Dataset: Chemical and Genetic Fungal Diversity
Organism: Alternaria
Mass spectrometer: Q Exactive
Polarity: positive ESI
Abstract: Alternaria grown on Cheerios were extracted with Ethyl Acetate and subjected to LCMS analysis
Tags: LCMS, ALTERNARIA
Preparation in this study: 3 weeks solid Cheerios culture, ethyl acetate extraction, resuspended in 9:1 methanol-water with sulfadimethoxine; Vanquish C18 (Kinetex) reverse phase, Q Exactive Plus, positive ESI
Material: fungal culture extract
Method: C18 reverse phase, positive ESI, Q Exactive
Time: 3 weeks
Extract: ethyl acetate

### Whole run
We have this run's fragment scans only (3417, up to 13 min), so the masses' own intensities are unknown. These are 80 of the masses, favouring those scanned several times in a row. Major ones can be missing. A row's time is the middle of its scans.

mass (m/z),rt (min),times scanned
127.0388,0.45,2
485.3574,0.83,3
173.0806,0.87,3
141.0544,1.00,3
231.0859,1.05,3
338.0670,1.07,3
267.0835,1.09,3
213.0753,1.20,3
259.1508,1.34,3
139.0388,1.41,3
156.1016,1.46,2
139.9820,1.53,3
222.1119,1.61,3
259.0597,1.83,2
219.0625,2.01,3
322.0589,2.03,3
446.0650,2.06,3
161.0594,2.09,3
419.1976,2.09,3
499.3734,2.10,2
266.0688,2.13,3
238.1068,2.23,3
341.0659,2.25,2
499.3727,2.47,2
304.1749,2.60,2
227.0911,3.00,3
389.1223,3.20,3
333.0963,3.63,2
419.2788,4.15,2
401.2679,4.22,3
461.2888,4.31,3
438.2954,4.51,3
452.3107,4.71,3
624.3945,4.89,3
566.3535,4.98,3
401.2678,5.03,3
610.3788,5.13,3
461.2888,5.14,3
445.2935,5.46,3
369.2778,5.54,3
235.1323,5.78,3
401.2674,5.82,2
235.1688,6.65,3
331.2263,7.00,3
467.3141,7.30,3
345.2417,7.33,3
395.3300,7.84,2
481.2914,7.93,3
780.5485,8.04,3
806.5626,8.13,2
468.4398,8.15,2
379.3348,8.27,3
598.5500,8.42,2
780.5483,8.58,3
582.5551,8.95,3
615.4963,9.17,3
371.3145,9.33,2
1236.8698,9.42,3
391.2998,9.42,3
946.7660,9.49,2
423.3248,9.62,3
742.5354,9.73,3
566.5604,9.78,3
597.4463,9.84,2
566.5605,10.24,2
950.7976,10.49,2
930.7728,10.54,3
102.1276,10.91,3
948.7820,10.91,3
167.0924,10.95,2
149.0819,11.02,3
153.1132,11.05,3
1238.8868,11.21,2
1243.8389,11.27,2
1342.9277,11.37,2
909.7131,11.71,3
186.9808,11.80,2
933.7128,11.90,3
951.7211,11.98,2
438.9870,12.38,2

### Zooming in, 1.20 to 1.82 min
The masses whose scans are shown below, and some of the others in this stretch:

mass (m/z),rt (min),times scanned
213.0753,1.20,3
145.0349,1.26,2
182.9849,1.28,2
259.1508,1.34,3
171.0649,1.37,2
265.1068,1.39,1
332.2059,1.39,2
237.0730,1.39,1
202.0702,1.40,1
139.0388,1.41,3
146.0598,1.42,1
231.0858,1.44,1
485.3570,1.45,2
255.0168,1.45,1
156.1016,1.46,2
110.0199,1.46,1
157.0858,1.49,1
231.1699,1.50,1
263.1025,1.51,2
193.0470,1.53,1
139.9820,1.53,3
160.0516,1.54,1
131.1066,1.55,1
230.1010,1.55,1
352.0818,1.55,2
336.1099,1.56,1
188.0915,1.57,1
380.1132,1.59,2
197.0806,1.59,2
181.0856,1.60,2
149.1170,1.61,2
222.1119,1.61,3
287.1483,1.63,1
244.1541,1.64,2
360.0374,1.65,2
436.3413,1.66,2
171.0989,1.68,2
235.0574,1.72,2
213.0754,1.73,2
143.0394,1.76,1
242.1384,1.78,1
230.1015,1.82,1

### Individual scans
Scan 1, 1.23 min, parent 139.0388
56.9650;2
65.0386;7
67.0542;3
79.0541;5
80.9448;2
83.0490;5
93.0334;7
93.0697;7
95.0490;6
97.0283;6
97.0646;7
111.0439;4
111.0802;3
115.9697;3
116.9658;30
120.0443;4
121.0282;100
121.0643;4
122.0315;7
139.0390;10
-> The ion is C7H7O3+. Confidence 1.00.
Fragment ions: 139.0390 precursor; 121.0282 C7H5O2+ loss of H2O; 111.0439 C6H7O2+ loss of CO; 97.0283 C5H5O2+ loss of C2H2O; 95.0490 C6H7O+ loss of CO2; 93.0334 C6H5O+ loss of CH2O2; 83.0490 C5H7O+ loss of C2O2; 65.0386 C5H5+ loss of C2H2O3

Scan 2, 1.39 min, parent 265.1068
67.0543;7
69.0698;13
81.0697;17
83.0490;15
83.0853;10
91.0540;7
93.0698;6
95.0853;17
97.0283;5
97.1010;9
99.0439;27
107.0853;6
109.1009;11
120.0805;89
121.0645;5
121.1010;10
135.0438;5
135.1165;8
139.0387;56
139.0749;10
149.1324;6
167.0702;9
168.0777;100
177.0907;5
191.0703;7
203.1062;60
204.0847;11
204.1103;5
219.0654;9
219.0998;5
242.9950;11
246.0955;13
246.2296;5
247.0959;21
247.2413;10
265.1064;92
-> Precursor loses H2O to 247.0959. Small ions: 167.0702 C9H11O3+, 139.0387 C7H7O3+, 135.1165 C10H15+, 121.0645 C8H9O+, 120.0805 C8H10N+, 109.1009 C8H13+, 107.0853 C8H11+, 99.0439 C5H7O2+, 97.1010 C7H13+, 97.0283 C5H5O2+, 95.0853 C7H11+, 93.0698 C7H9+, 91.0540 C7H7+, 83.0853 C6H11+, 83.0490 C5H7O+, 81.0697 C6H9+, 69.0698 C5H9+, 67.0543 C5H7+. Possible markers: 120.0805 (phenylalanine immonium). Formula: undetermined. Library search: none.

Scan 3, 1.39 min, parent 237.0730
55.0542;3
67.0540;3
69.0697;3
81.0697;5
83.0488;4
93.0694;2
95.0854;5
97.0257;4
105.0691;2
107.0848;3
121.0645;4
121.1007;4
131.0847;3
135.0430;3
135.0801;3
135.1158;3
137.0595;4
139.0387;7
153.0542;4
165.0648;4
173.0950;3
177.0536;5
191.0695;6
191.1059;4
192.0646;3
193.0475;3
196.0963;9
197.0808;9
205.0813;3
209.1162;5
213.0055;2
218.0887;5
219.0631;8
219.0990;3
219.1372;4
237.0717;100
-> Ion formula probably C10H14NaO5+. A better scan would help confirm this. Confidence 0.81.
Fragment ions: 237.0717 precursor; 219.0631 C10H12NaO4+ loss of H2O; 197.0808 C10H13O4+ loss of HNaO; 193.0475 C8H10NaO4+ loss of C2H4O; 177.0536 C10H9O3+; 153.0542 C8H9O3+ loss of C2H5NaO2; 139.0387 C7H7O3+ loss of C3H7NaO2; 137.0595 C8H9O2+; 135.0801 C9H11O+; 135.0430 C8H7O2+; 121.0645 C8H9O+; 107.0848 C8H11+; 105.0691 C8H9+; 97.0257 C3H6NaO2+; 95.0854 C7H11+; 93.0694 C7H9+; 83.0488 C5H7O+; 81.0697 C6H9+; 69.0697 C5H9+; 67.0540 C5H7+; 55.0542 C4H7+

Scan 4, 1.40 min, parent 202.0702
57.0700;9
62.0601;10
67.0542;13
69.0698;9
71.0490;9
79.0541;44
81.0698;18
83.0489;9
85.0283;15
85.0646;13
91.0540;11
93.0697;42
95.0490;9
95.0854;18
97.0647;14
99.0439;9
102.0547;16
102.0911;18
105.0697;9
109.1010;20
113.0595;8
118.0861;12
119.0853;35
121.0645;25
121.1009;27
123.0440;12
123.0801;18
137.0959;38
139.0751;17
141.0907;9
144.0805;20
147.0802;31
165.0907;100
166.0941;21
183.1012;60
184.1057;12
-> Ion formula probably C8H12NO5+. A better scan would help confirm this.

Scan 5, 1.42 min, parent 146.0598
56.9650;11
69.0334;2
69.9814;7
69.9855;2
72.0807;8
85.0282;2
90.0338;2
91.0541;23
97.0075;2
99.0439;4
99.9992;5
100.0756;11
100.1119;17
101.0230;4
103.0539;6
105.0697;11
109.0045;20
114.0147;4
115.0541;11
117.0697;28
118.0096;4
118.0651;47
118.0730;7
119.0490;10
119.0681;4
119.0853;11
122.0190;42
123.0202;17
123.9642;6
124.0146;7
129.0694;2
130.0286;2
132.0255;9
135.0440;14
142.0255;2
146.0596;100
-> The ion is C9H8NO+.

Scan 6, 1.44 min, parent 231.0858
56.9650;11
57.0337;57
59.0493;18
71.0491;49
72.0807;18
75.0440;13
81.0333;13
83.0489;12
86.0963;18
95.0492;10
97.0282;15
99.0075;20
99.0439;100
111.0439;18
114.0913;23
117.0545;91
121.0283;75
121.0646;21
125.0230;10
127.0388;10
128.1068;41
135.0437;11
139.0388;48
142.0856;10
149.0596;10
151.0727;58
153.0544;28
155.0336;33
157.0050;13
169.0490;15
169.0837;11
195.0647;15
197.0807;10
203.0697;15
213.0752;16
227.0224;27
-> Precursor loses H2O to 213.0752, 2 H2O to 195.0647, C5H8O4 to 99.0439. Small ions: 155.0336 C7H7O4+, 153.0544 C8H9O3+, 139.0388 C7H7O3+, 127.0388 C6H7O3+, 125.0230 C6H5O3+, 121.0646 C8H9O+, 117.0545 C5H9O3+, 111.0439 C6H7O2+, 99.0439 C5H7O2+, 99.0075 C4H3O3+, 97.0282 C5H5O2+, 95.0492 C6H7O+, 83.0489 C5H7O+, 81.0333 C5H5O+, 75.0440 C3H7O2+, 72.0807 C4H10N+, 71.0491 C4H7O+, 59.0493 C3H7O+, 57.0337 C3H5O+. Formula: undetermined. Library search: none.

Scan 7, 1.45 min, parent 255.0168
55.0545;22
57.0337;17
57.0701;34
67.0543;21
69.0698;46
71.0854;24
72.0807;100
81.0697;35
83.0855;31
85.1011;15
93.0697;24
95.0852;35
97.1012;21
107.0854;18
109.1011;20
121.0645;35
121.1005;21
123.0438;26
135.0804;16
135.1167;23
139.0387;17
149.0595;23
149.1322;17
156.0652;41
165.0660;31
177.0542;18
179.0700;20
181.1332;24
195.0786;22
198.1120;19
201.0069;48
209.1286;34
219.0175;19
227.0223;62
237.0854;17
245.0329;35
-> Precursor loses CO to 227.0223. Small ions: 139.0387 C7H7O3+, 123.0438 C7H7O2+, 71.0854 C5H11+, 69.0698 C5H9+, 67.0543 C5H7+, 57.0701 C4H9+, 57.0337 C3H5O+, 55.0545 C4H7+. Formula: undetermined. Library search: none.

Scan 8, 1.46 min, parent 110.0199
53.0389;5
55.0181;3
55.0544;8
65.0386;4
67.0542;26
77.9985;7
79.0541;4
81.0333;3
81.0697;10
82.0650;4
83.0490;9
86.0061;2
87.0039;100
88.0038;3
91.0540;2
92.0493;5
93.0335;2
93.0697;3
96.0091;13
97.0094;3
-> Formula: undetermined. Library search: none.

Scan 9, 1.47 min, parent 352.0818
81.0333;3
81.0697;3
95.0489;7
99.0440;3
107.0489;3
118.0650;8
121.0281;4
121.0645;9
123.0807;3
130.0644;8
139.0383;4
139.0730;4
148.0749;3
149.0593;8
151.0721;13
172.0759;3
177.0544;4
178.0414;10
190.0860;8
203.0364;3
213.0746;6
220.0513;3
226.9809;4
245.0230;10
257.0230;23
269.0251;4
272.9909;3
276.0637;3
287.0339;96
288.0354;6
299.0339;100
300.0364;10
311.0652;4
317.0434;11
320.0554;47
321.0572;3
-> [M+NH4]+ of C13H16Cl2N2O4; best candidate, uncertain: CC(=O)Nc1ccc(C(O)C(CO)NC(=O)C(Cl)Cl)cc1. Confidence 0.61. Class: Benzene and substituted derivatives. A better scan would help confirm this.
Fragment ions: 320.0554 C12H16Cl2N3O3+ loss of CH4O; 299.0339 C13H13Cl2N2O2+ loss of 2 H2O + NH3; 287.0339 C12H13Cl2N2O2+; 257.0230 C11H11Cl2N2O+; 245.0230 C10H11Cl2N2O+; 190.0860 C11H12NO2+; 178.0414 C10H9ClN+; 149.0593 C9H9O2+; 130.0644 C9H8N+; 121.0645 C8H9O+; 118.0650 C8H8N+; 95.0489 C6H7O+
Chance of each structure for C13H16Cl2N2O4 [M+NH4]+: 0.61 CC(=O)Nc1ccc(C(O)C(CO)NC(=O)C(Cl)Cl)cc1; 0.39 something else

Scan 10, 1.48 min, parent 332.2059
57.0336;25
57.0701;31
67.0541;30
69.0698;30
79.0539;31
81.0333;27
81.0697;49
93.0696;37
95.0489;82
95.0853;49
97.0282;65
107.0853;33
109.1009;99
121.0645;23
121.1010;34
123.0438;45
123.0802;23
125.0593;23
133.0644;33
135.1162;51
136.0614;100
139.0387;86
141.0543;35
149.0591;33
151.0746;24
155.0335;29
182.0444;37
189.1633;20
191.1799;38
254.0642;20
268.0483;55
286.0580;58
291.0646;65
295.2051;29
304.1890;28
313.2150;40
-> The ion is C16H30NO6+. A better scan would help confirm this. Confidence 0.92.
Fragment ions: 191.1799 C14H23+; 189.1633 C14H21+; 182.0444 C8H8NO4+; 155.0335 C7H7O4+; 151.0746 C9H11O2+; 149.0591 C9H9O2+; 141.0543 C7H9O3+; 139.0387 C7H7O3+; 135.1162 C10H15+; 133.0644 C9H9O+; 125.0593 C7H9O2+; 123.0802 C8H11O+; 123.0438 C7H7O2+; 121.0645 C8H9O+; 109.1009 C8H13+; 107.0853 C8H11+; 97.0282 C5H5O2+; 95.0853 C7H11+; 95.0489 C6H7O+; 93.0696 C7H9+; 81.0697 C6H9+; 81.0333 C5H5O+; 79.0539 C6H7+; 69.0698 C5H9+; 67.0541 C5H7+; 57.0701 C4H9+; 57.0336 C3H5O+

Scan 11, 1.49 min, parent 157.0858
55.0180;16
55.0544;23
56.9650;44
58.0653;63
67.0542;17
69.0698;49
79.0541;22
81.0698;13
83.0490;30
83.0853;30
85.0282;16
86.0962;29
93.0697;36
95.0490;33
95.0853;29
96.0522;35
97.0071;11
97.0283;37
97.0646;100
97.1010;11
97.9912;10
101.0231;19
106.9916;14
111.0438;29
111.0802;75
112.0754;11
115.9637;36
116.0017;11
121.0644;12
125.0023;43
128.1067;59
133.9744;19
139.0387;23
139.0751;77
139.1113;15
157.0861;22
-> Precursor loses H2O to 139.0751, CH2O2 to 111.0802, C2H4O2 to 97.0646, CH2O2 + H2O to 93.0697. Small ions: 112.0754 C6H10NO+, 111.0802 C7H11O+, 111.0438 C6H7O2+, 101.0231 C4H5O3+, 97.1010 C7H13+, 97.0646 C6H9O+, 97.0283 C5H5O2+, 95.0853 C7H11+, 95.0490 C6H7O+, 93.0697 C7H9+, 85.0282 C4H5O2+, 83.0853 C6H11+, 83.0490 C5H7O+, 81.0698 C6H9+, 79.0541 C6H7+, 69.0698 C5H9+, 67.0542 C5H7+, 55.0544 C4H7+, 55.0180 C3H3O+. Formula: undetermined. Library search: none.

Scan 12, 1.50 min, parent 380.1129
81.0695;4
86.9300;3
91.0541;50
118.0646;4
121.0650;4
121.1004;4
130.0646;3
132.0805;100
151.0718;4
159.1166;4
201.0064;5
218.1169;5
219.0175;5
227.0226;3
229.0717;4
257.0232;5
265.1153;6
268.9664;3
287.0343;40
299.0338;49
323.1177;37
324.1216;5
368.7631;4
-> Small ions: 132.0805 C9H10N+, 91.0541 C7H7+. Possible markers: 91.0541 (benzyl or tropylium). Candidate ion formulas, none certain: C19H20ClN3NaO2+, score 0.20. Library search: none.

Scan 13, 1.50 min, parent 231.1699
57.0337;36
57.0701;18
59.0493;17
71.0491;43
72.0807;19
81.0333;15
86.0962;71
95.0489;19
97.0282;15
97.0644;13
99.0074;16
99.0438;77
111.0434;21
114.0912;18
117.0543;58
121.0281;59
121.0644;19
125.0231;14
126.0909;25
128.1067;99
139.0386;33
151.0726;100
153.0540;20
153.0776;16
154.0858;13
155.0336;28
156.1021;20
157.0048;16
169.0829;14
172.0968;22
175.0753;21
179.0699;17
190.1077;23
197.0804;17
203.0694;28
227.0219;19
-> Ion formula probably C11H23N2O3+. A better scan would help confirm this. Confidence 0.73.
Fragment ions: 172.0968 C8H14NO3+ loss of C3H9N; 156.1021 C8H14NO2+ loss of C3H9NO; 154.0858 C8H12NO2+; 128.1067 C7H14NO+; 126.0909 C7H12NO+; 125.0231 C6H5O3+; 121.0644 C8H9O+; 121.0281 C7H5O2+; 117.0543 C5H9O3+; 114.0912 C6H12NO+; 111.0434 C6H7O2+; 99.0438 C5H7O2+; 99.0074 C4H3O3+; 97.0644 C6H9O+; 97.0282 C5H5O2+; 95.0489 C6H7O+; 86.0962 C5H12N+; 81.0333 C5H5O+; 72.0807 C4H10N+; 71.0491 C4H7O+; 59.0493 C3H7O+; 57.0701 C4H9+; 57.0337 C3H5O+

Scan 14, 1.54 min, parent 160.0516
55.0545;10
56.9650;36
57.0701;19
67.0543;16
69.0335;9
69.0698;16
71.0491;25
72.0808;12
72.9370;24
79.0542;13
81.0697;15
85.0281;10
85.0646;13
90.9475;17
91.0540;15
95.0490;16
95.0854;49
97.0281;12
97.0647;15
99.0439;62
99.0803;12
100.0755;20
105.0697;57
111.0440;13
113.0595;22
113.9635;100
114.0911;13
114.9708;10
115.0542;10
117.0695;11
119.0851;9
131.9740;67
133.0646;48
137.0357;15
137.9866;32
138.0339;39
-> Small ions: 115.0542 C9H7+, 100.0755 C5H10NO+, 99.0803 C6H11O+, 97.0647 C6H9O+, 95.0854 C7H11+, 95.0490 C6H7O+, 91.0540 C7H7+, 85.0646 C5H9O+, 81.0697 C6H9+, 79.0542 C6H7+, 72.0808 C4H10N+, 71.0491 C4H7O+, 69.0698 C5H9+, 69.0335 C4H5O+, 67.0543 C5H7+, 57.0701 C4H9+, 55.0545 C4H7+. Formula: undetermined. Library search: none.

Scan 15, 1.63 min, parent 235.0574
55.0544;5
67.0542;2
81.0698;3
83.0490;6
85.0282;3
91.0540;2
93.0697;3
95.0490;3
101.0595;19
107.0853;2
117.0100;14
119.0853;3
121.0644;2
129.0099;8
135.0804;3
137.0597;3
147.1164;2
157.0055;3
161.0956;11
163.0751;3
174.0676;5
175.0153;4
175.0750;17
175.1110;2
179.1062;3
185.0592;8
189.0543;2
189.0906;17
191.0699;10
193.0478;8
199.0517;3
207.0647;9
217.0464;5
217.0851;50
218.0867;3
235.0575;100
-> Ion formula probably C10H12NaO5+.

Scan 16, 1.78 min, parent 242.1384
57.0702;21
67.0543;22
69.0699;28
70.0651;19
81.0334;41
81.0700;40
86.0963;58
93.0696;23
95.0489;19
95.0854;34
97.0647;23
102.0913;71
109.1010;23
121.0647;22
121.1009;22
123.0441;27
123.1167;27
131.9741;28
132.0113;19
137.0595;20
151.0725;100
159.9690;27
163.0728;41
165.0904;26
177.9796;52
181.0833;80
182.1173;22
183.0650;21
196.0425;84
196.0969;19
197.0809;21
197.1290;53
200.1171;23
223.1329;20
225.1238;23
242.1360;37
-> Ion formula probably C12H20NO4+. Confidence 0.86.
Fragment ions: 242.1360 precursor; 197.0809 C10H13O4+ loss of C2H7N; 196.0969 C10H14NO3+ loss of C2H6O; 183.0650 C9H11O4+ loss of C3H9N; 182.1173 C10H16NO2+ loss of C2H4O2; 165.0904 C10H13O2+ loss of C2H7NO2; 137.0595 C8H9O2+; 123.1167 C9H15+; 123.0441 C7H7O2+; 121.0647 C8H9O+; 109.1010 C8H13+; 97.0647 C6H9O+; 95.0854 C7H11+; 95.0489 C6H7O+; 93.0696 C7H9+; 81.0700 C6H9+; 81.0334 C5H5O+; 69.0699 C5H9+; 67.0543 C5H7+; 57.0702 C4H9+

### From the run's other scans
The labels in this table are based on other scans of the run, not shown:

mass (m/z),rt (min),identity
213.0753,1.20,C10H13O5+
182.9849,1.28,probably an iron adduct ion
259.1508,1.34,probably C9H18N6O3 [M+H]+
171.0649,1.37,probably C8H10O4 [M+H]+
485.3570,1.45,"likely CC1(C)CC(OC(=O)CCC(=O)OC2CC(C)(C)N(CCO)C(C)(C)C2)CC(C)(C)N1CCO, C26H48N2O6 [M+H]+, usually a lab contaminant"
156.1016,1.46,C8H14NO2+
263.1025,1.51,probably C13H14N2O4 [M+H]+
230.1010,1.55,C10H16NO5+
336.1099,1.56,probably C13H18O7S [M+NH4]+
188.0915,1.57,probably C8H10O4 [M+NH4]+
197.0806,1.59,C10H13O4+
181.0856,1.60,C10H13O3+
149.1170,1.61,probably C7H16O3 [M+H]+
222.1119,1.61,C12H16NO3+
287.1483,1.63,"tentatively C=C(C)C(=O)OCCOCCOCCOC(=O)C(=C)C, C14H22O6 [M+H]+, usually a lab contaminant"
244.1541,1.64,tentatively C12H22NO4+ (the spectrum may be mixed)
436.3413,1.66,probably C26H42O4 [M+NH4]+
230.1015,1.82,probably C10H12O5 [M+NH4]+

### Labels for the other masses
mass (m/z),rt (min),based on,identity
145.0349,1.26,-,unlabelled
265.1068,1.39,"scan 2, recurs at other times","unlabelled (perhaps background, or a peak's tail)"
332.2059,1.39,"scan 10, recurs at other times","probably C16H30NO6+ (perhaps background, or a peak's tail)"
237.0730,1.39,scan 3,tentatively C10H14NaO5+
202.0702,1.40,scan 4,tentatively C8H12NO5+
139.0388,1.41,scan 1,C7H7O3+
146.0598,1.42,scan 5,probably C9H8NO+
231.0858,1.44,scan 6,unlabelled
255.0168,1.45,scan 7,unlabelled
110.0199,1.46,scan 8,unlabelled
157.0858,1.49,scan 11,unlabelled
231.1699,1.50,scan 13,tentatively C11H23N2O3+
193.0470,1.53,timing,probably [M+Na]+ of the molecule that gives 188.0915 (C8H10O4)
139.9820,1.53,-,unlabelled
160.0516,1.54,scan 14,unlabelled
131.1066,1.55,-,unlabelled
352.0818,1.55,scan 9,"tentatively CC(=O)Nc1ccc(C(O)C(CO)NC(=O)C(Cl)Cl)cc1, C13H16Cl2N2O4 [M+NH4]+"
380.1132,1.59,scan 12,unlabelled
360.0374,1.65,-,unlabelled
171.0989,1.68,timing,probably [M+Na]+ of the molecule that gives 149.1170 (C7H16O3)
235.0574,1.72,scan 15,tentatively C10H12NaO5+
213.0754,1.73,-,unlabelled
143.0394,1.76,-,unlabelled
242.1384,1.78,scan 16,tentatively C12H20NO4+

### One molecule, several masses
- At 1.57 min, 2 masses probably come from one molecule, C8H10O4: 188.0915 [M+NH4]+ and 193.0470 [M+Na]+.
- At 1.61 min, 2 masses probably come from one molecule, C7H16O3: 149.1170 [M+H]+ and 171.0989 [M+Na]+.